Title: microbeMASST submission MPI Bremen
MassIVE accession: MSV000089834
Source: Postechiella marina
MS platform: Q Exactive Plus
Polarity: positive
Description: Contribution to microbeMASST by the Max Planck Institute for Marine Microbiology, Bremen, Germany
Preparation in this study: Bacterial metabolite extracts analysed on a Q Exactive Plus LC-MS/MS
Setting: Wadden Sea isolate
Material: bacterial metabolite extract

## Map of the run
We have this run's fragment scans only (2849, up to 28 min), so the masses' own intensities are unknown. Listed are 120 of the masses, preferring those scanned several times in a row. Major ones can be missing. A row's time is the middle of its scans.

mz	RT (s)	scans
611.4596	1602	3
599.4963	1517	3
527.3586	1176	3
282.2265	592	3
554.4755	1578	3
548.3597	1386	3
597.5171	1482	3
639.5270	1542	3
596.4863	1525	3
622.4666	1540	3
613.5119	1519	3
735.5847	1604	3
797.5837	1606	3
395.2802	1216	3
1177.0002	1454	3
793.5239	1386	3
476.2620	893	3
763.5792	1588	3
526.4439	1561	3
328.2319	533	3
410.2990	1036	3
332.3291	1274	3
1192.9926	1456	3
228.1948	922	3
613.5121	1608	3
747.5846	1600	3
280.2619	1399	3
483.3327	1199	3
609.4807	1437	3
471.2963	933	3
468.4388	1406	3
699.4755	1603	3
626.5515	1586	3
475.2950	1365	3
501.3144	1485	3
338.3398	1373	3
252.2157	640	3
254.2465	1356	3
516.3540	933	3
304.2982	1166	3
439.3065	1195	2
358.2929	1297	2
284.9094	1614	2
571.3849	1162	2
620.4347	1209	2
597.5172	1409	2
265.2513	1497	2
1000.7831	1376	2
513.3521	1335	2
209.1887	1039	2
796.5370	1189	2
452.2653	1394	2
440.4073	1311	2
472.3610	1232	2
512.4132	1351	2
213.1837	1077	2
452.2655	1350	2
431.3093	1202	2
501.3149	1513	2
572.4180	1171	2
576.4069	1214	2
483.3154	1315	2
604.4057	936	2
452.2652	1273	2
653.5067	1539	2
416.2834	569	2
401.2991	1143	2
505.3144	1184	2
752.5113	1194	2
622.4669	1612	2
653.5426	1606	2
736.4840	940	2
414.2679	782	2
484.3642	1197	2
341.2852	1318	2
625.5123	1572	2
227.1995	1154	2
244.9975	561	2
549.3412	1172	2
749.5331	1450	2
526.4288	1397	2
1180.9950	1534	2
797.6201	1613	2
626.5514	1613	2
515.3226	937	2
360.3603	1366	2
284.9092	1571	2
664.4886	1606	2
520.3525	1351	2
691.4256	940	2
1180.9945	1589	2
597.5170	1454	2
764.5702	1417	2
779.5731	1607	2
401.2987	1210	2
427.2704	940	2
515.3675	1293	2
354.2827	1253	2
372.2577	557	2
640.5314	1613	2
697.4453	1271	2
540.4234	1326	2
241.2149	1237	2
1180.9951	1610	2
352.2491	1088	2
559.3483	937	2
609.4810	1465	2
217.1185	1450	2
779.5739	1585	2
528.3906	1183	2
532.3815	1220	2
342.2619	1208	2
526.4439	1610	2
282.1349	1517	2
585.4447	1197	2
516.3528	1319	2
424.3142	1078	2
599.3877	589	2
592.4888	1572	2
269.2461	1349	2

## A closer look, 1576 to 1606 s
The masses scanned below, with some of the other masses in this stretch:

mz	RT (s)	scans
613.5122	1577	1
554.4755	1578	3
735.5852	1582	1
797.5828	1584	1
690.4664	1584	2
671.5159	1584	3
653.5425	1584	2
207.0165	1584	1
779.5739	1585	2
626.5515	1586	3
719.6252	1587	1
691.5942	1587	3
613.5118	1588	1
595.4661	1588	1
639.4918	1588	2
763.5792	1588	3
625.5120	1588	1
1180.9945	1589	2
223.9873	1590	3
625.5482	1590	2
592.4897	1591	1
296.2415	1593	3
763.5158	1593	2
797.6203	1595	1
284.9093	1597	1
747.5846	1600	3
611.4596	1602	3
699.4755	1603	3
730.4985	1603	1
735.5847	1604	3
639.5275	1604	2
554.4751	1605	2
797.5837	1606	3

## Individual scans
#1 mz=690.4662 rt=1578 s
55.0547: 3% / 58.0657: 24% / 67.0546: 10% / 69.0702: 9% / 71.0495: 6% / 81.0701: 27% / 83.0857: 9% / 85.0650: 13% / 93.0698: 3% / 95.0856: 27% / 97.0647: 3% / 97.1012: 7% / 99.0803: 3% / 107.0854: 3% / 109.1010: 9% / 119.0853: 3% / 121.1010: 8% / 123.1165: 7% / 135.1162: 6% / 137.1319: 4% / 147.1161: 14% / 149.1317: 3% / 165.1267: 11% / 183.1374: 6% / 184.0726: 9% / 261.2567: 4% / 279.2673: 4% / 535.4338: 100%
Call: Likely formula C36H68NO9P ([M+H]+, ion C36H69NO9P+). Class: Glycerophospholipids.
Peak assignments:
- m/z 58.0657 C3H8N+
- m/z 67.0546 C5H7+
- m/z 69.0702 C5H9+
- m/z 71.0495 C4H7O+
- m/z 81.0701 C6H9+
- m/z 83.0857 C6H11+
- m/z 85.0650 C5H9O+
- m/z 95.0856 C7H11+
- m/z 97.1012 C7H13+
- m/z 109.1010 C8H13+
- m/z 121.1010 C9H13+
- m/z 123.1165 C9H15+
- m/z 135.1162 C10H15+
- m/z 137.1319 C10H17+
- m/z 147.1161 C11H15+
- m/z 165.1267 C11H17O+
- m/z 183.1374 C11H19O2+
- m/z 184.0726 C5H15NO4P+
- m/z 535.4338 C33H59O5+

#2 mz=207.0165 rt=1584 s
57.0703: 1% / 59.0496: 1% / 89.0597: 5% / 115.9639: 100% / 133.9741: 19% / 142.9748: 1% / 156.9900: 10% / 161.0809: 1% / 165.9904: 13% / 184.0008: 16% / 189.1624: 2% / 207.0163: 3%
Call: Reads as inorganic or metal-containing ion.

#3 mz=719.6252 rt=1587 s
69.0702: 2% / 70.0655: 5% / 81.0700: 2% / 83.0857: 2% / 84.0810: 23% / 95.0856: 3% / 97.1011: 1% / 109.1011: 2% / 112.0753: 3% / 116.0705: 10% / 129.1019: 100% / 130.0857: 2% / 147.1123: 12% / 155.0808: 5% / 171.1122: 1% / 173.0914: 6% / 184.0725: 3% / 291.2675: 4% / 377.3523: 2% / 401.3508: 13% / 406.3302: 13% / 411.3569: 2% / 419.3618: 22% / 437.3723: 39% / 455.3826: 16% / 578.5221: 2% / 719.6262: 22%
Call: Tentatively CCCCCCCC=CCCCCCCCC(=O)OC(CCCC=CCCCCCCCC)CCCCCCCC(=O)NC(CCCN)C(=O)O or a related isomer (C44H82N2O5, [M+H]+). Class: Carboxylic acids and derivatives.
Peak assignments:
- m/z 70.0655 C4H8N+
- m/z 84.0810 C5H10N+
- m/z 116.0705 C5H10NO2+
- m/z 129.1019 C6H13N2O+
- m/z 147.1123 C6H15N2O2+
- m/z 155.0808 C7H11N2O2+
- m/z 173.0914 C7H13N2O3+
- m/z 401.3508 C26H45N2O+
- m/z 406.3302 C25H44NO3+
- m/z 419.3618 C26H47N2O2+
- m/z 437.3723 C26H49N2O3+
- m/z 455.3826 C26H51N2O4+
- m/z 719.6262 precursor

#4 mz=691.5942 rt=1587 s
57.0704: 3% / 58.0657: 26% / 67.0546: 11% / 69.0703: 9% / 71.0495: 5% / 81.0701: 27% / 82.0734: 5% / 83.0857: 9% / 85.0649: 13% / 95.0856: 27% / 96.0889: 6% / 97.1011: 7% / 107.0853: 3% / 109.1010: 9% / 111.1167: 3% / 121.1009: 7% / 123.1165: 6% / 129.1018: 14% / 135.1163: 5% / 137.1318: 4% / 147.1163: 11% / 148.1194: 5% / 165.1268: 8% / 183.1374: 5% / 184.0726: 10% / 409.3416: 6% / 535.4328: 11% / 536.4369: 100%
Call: Composition C42H79N2O5+; not identified further. A better scan would help confirm this.
Peak assignments:
- m/z 58.0657 C3H8N+
- m/z 67.0546 C5H7+
- m/z 69.0703 C5H9+
- m/z 71.0495 C4H7O+
- m/z 81.0701 C6H9+
- m/z 83.0857 C6H11+
- m/z 85.0649 C5H9O+
- m/z 95.0856 C7H11+
- m/z 97.1011 C7H13+
- m/z 109.1010 C8H13+
- m/z 121.1009 C9H13+
- m/z 123.1165 C9H15+
- m/z 129.1018 C6H13N2O+
- m/z 135.1163 C10H15+
- m/z 147.1163 C11H15+
- m/z 165.1268 C11H17O+
- m/z 183.1374 C11H19O2+
- m/z 409.3416 C24H45N2O3+
- m/z 535.4328 C33H59O5+

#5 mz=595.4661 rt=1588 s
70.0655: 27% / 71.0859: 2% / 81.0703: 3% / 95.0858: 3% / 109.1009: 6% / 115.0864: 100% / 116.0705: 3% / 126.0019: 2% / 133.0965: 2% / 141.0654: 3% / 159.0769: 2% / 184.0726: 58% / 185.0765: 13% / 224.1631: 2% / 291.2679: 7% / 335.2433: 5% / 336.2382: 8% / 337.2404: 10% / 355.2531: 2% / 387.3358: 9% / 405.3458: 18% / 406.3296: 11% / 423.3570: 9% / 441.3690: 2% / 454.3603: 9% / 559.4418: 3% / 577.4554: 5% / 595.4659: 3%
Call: By mass alone: 115.0864 C5H11N2O+, 109.1009 C8H13+, 70.0655 C4H8N+.

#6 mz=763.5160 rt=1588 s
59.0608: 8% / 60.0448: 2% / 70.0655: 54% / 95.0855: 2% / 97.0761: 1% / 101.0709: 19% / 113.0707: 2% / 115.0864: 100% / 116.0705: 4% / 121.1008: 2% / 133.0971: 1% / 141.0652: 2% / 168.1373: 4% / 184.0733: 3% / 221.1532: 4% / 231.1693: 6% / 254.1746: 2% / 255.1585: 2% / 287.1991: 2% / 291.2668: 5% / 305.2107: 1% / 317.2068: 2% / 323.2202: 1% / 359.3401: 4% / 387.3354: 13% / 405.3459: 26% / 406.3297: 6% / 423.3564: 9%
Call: By mass alone: 115.0864 C5H11N2O+, 101.0709 C4H9N2O+, 70.0655 C4H8N+, 59.0608 C2H7N2+.

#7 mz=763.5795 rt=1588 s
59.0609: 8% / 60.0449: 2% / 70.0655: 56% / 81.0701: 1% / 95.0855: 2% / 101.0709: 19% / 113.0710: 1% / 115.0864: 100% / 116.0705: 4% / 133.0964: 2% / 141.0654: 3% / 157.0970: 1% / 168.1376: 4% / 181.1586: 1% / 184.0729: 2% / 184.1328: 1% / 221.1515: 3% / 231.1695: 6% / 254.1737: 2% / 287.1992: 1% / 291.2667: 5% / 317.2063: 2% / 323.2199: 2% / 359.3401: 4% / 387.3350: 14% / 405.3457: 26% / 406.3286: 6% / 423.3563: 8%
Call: By mass alone: 115.0864 C5H11N2O+, 101.0709 C4H9N2O+, 70.0655 C4H8N+, 59.0609 C2H7N2+.

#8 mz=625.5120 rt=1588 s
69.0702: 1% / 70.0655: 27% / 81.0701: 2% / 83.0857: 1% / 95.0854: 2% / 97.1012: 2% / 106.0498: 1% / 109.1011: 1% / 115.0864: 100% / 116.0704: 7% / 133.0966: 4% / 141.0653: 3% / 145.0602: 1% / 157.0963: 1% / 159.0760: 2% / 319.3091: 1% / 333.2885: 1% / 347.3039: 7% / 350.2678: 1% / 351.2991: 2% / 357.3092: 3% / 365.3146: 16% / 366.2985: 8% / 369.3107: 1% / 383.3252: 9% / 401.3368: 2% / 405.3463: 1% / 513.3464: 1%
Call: By mass alone: 116.0704 C5H10NO2+, 115.0864 C5H11N2O+, 70.0655 C4H8N+. Ranked ion formulas (unconfirmed): C36H69N2O6+, score 0.44.

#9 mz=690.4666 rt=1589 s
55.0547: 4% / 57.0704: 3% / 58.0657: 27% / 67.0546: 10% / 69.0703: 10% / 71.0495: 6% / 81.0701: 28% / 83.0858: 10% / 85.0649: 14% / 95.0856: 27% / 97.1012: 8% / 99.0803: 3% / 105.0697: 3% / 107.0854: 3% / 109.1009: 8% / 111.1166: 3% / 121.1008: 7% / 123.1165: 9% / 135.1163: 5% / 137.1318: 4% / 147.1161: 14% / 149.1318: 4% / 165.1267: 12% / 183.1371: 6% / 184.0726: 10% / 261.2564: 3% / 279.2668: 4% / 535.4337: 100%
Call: Likely formula C36H68NO9P ([M+H]+, ion C36H69NO9P+). Class: Glycerophospholipids.
Peak assignments:
- m/z 58.0657 C3H8N+
- m/z 67.0546 C5H7+
- m/z 69.0703 C5H9+
- m/z 71.0495 C4H7O+
- m/z 81.0701 C6H9+
- m/z 83.0858 C6H11+
- m/z 85.0649 C5H9O+
- m/z 95.0856 C7H11+
- m/z 97.1012 C7H13+
- m/z 109.1009 C8H13+
- m/z 121.1008 C9H13+
- m/z 123.1165 C9H15+
- m/z 135.1163 C10H15+
- m/z 137.1318 C10H17+
- m/z 147.1161 C11H15+
- m/z 149.1318 C11H17+
- m/z 165.1267 C11H17O+
- m/z 183.1371 C11H19O2+
- m/z 184.0726 C5H15NO4P+
- m/z 279.2668 C19H35O+
- m/z 535.4337 C33H59O5+

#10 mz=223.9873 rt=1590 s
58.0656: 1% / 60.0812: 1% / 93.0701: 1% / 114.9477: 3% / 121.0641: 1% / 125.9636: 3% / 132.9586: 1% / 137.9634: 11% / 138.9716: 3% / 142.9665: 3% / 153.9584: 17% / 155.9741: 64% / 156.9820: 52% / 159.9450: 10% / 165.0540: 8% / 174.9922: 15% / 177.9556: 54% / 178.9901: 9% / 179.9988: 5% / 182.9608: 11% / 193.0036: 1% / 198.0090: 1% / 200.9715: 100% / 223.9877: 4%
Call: Reads as inorganic or metal-containing ion.

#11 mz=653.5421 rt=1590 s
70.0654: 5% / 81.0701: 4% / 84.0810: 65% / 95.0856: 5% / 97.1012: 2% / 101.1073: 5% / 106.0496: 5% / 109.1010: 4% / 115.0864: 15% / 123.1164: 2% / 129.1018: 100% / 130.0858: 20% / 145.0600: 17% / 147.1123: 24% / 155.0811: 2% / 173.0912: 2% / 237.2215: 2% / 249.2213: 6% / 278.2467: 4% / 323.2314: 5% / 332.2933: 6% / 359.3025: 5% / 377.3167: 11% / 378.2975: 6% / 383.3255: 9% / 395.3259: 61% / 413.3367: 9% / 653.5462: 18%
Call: Likely formula C38H72N2O6 ([M+H]+, ion C38H73N2O6+). Class: Carboxylic acids and derivatives. A better scan would help confirm this.
Possible structures for C38H72N2O6 [M+H]+ (probability):
- CC(C)CCCCCCCCCCCC(CC(=O)NC(CCCN)C(=O)O)OC(=O)CC(=O)CCCCCCCCCCC(C)C (in silico) (0.12)
- not listed (0.88)
Peak assignments:
- m/z 70.0654 C4H8N+
- m/z 84.0810 C5H10N+
- m/z 95.0856 C7H11+
- m/z 101.1073 C5H13N2+
- m/z 106.0496 C3H8NO3+
- m/z 115.0864 C5H11N2O+
- m/z 129.1018 C6H13N2O+
- m/z 130.0858 C6H12NO2+
- m/z 145.0600 C5H9N2O3+
- m/z 147.1123 C6H15N2O2+
- m/z 249.2213 C17H29O+
- m/z 323.2314 C18H31N2O3+
- m/z 332.2933 C22H38NO+
- m/z 377.3167 C23H41N2O2+
- m/z 383.3255 C22H43N2O3+
- m/z 395.3259 C23H43N2O3+
- m/z 413.3367 C23H45N2O4+
- m/z 653.5462 precursor

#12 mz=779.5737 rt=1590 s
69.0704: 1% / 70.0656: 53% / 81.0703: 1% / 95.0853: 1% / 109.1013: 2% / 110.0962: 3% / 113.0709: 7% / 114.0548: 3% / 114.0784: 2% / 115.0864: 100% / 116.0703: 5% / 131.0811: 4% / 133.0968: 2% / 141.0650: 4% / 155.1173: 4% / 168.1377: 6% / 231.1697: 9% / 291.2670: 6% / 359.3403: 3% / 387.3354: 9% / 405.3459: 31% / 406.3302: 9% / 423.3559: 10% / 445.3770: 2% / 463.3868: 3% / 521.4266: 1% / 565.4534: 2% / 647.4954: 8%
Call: By mass alone: 115.0864 C5H11N2O+, 113.0709 C5H9N2O+, 70.0656 C4H8N+.

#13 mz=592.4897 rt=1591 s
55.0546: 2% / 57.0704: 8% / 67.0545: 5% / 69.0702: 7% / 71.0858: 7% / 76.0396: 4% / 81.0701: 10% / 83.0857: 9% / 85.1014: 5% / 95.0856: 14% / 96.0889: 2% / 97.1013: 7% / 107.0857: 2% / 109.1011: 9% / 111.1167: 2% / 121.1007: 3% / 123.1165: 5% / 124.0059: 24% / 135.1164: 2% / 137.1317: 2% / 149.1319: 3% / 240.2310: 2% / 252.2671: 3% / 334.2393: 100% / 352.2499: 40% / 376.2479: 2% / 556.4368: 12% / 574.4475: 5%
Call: By mass alone: 109.1011 C8H13+, 97.1013 C7H13+, 95.0856 C7H11+, 83.0857 C6H11+, 81.0701 C6H9+, 71.0858 C5H11+, 69.0702 C5H9+, 67.0545 C5H7+, 57.0704 C4H9+.

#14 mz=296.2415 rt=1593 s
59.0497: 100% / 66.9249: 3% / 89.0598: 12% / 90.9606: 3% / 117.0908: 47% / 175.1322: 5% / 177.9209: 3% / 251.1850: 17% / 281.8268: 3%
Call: Likely formula C14H30O5 ([M+NH4]+, ion C14H34NO5+).
Possible structures for C14H30O5 [M+NH4]+ (probability):
- CCOCC(C)OCC(C)OCC(C)OCC(C)O (0.27)
- 2-[2-[2-(2-ethoxypropoxy)propoxy]propoxy]propan-1-ol, CCOC(C)COC(C)COC(C)COC(C)CO (0.08)
- CCOCCCOCCCOCCCOCCCO (in silico) (0.03)
- not listed (0.62)
Peak assignments:
- m/z 59.0497 C3H7O+
- m/z 89.0598 C4H9O2+
- m/z 117.0908 C6H13O2+
- m/z 251.1850 C12H27O5+

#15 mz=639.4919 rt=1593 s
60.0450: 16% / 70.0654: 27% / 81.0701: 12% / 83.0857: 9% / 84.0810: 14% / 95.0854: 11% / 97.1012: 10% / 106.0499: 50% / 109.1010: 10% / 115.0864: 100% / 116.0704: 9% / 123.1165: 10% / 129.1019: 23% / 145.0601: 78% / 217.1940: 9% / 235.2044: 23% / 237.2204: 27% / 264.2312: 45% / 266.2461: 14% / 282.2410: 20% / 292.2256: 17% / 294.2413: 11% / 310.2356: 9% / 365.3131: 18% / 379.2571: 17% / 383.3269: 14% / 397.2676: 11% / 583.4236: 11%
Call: Likely formula C36H66N2O7 ([M+H]+, ion C36H67N2O7+). Class: Carboxylic acids and derivatives.
Possible structures for C36H66N2O7 [M+H]+ (probability):
- CC(C)CCCCCCCC=CCCC(=O)OC(CCCCCCCCCCC(C)C)CC(=O)NCC(=O)NC(CO)C(=O)O (0.19)
- CCCCCC=CCCCCCCCC(=O)OC(CCCCCCCC)CCCCCCC(=O)NCC(=O)NC(CO)C(=O)O (0.12)
- not listed (0.69)
Peak assignments:
- m/z 60.0450 C2H6NO+
- m/z 70.0654 C4H8N+
- m/z 81.0701 C6H9+
- m/z 83.0857 C6H11+
- m/z 84.0810 C5H10N+
- m/z 95.0854 C7H11+
- m/z 97.1012 C7H13+
- m/z 106.0499 C3H8NO3+
- m/z 109.1010 C8H13+
- m/z 115.0864 C5H11N2O+
- m/z 116.0704 C5H10NO2+
- m/z 123.1165 C9H15+
- m/z 129.1019 C6H13N2O+
- m/z 145.0601 C5H9N2O3+
- m/z 217.1940 C16H25+
- m/z 235.2044 C16H27O+
- m/z 237.2204 C16H29O+
- m/z 264.2312 C17H30NO+
- m/z 292.2256 C18H30NO2+
- m/z 294.2413 C18H32NO2+
- m/z 379.2571 C21H35N2O4+
- m/z 383.3269 C22H43N2O3+
- m/z 397.2676 C21H37N2O5+

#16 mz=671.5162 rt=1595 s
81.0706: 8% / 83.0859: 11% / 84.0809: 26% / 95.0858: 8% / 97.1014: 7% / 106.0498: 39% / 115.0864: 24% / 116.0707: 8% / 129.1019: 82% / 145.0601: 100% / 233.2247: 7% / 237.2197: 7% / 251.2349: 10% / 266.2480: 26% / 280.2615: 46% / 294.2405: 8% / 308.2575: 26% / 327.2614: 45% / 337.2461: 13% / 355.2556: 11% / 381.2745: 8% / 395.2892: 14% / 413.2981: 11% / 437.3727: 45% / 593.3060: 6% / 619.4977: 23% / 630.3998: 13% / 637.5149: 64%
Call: Tentative composition C37H71N2O8+. Another ion of the same compound would help confirm this.
Peak assignments:
- m/z 81.0706 C6H9+
- m/z 83.0859 C6H11+
- m/z 84.0809 C5H10N+
- m/z 95.0858 C7H11+
- m/z 97.1014 C7H13+
- m/z 106.0498 C3H8NO3+
- m/z 115.0864 C5H11N2O+
- m/z 116.0707 C5H10NO2+
- m/z 129.1019 C6H13N2O+
- m/z 145.0601 C5H9N2O3+
- m/z 266.2480 C17H32NO+
- m/z 308.2575 C19H34NO2+
- m/z 381.2745 C21H37N2O4+
- m/z 395.2892 C22H39N2O4+
- m/z 437.3727 C26H49N2O3+

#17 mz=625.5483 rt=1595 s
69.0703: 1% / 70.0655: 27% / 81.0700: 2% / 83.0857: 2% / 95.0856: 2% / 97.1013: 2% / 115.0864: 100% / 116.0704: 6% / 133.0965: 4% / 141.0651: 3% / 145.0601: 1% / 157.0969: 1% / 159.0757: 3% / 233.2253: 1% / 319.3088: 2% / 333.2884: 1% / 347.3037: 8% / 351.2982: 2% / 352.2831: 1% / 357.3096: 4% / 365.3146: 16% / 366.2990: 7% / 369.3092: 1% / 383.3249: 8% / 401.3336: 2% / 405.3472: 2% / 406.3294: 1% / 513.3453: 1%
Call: Likely formula C37H72N2O5 ([M+H]+, ion C37H73N2O5+). Class: Carboxylic acids and derivatives.
Possible structures for C37H72N2O5 [M+H]+ (probability):
- Ornithine-containing lipid, CC(C)CCCCCCCCCCCC(=O)OC(CCCCCCCCCCCC(C)C)CC(=O)NC(CCCN)C(=O)O (0.19)
- CCCCCCCCCCCCCCC(CC(=O)NC(CCCN)C(=O)O)OC(=O)CCCCCCCCCCCC(C)C (in silico) (0.05)
- not listed (0.76)
Peak assignments:
- m/z 70.0655 C4H8N+
- m/z 115.0864 C5H11N2O+
- m/z 116.0704 C5H10NO2+
- m/z 365.3146 C22H41N2O2+
- m/z 366.2990 C22H40NO3+
- m/z 383.3249 C22H43N2O3+

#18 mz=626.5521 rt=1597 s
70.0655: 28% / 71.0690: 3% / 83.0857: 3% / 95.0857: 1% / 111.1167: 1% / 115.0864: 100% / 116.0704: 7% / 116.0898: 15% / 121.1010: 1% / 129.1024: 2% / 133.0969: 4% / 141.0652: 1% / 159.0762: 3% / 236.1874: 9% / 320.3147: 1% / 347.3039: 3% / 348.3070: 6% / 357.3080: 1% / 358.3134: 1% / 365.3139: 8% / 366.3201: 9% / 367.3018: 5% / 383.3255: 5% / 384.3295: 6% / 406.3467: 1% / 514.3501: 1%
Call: Tentatively CCCCCCCCCCCCCCCC(=O)OC(CCCCCCCCCCCCC)CC(=O)NC(CCCN)C(=O)O or a related isomer (C37H72N2O5, [M+H]+). Class: Carboxylic acids and derivatives. What was isolated is the M+1 isotope of that ion.

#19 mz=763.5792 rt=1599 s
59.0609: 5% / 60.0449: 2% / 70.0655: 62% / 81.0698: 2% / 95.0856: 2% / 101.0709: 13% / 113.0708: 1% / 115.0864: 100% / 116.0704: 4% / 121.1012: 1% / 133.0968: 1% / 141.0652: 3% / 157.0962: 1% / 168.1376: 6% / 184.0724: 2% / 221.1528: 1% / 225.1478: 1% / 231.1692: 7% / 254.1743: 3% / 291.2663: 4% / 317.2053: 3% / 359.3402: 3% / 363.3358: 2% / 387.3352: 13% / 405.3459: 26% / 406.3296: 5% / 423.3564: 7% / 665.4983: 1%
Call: By mass alone: 115.0864 C5H11N2O+, 101.0709 C4H9N2O+, 70.0655 C4H8N+.

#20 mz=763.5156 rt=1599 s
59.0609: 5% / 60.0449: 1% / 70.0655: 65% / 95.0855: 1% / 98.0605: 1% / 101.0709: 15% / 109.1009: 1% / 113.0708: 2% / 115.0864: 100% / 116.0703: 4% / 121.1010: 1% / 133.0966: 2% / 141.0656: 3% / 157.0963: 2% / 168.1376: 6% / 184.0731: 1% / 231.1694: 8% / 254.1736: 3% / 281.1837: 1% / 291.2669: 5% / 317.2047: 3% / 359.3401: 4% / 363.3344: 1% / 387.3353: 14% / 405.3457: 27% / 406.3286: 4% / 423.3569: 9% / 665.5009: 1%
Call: By mass alone: 115.0864 C5H11N2O+, 101.0709 C4H9N2O+, 70.0655 C4H8N+, 59.0609 C2H7N2+.

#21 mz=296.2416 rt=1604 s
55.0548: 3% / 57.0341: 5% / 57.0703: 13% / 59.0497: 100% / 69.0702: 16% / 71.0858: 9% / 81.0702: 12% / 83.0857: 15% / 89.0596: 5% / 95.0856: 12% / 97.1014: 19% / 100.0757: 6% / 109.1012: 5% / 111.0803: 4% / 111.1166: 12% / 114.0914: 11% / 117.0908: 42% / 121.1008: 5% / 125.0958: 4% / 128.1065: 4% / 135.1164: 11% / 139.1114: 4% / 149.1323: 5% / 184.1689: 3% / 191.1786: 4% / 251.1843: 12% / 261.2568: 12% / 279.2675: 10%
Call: Likely formula C14H30O5 ([M+NH4]+, ion C14H34NO5+). Class: Organooxygen compounds.
Peak assignments:
- m/z 57.0341 C3H5O+
- m/z 57.0703 C4H9+
- m/z 59.0497 C3H7O+
- m/z 69.0702 C5H9+
- m/z 71.0858 C5H11+
- m/z 81.0702 C6H9+
- m/z 83.0857 C6H11+
- m/z 89.0596 C4H9O2+
- m/z 95.0856 C7H11+
- m/z 97.1014 C7H13+
- m/z 109.1012 C8H13+
- m/z 111.1166 C8H15+
- m/z 117.0908 C6H13O2+
- m/z 121.1008 C9H13+
- m/z 125.0958 C8H13O+
- m/z 135.1164 C10H15+
- m/z 149.1323 C11H17+
- m/z 251.1843 C12H27O5+

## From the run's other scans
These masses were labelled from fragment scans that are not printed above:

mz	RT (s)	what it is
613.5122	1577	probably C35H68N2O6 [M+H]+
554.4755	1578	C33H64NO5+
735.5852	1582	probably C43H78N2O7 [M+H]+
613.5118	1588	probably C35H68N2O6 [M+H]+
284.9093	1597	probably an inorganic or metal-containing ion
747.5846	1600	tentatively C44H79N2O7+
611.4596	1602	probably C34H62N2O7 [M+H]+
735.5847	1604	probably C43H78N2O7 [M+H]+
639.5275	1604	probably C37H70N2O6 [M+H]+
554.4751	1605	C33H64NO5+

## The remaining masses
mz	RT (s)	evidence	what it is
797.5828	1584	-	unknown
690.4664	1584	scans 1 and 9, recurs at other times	probably C36H68NO9P [M+H]+ (perhaps background, or a peak's tail)
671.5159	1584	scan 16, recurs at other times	tentatively C37H71N2O8+ (perhaps background, or a peak's tail)
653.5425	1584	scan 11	probably C38H72N2O6 [M+H]+
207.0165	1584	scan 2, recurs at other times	probably an inorganic or metal-containing ion (perhaps background, or a peak's tail)
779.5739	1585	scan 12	unknown
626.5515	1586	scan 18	perhaps an isotope peak of C37H73N2O5+
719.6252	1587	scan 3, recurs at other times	tentatively CCCCCCCC=CCCCCCCCC(=O)OC(CCCC=CCCCCCCCC)CCCCCCCC(=O)NC(CCCN)C(=O)O or an isomer, C44H82N2O5 [M+H]+ (perhaps background, or a peak's tail)
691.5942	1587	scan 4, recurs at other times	probably C42H79N2O5+ (perhaps background, or a peak's tail)
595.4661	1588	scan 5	unknown
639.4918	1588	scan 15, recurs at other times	probably C36H66N2O7 [M+H]+ (perhaps background, or a peak's tail)
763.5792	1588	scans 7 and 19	unknown
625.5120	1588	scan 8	unknown
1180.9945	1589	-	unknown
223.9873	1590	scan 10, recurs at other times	probably an inorganic or metal-containing ion (perhaps background, or a peak's tail)
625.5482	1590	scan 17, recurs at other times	probably C37H72N2O5 [M+H]+ (perhaps background, or a peak's tail)
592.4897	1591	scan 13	unknown
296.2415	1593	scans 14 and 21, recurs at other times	probably C14H30O5 [M+NH4]+ (perhaps background, or a peak's tail)
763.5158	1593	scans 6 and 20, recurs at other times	unknown (perhaps background, or a peak's tail)
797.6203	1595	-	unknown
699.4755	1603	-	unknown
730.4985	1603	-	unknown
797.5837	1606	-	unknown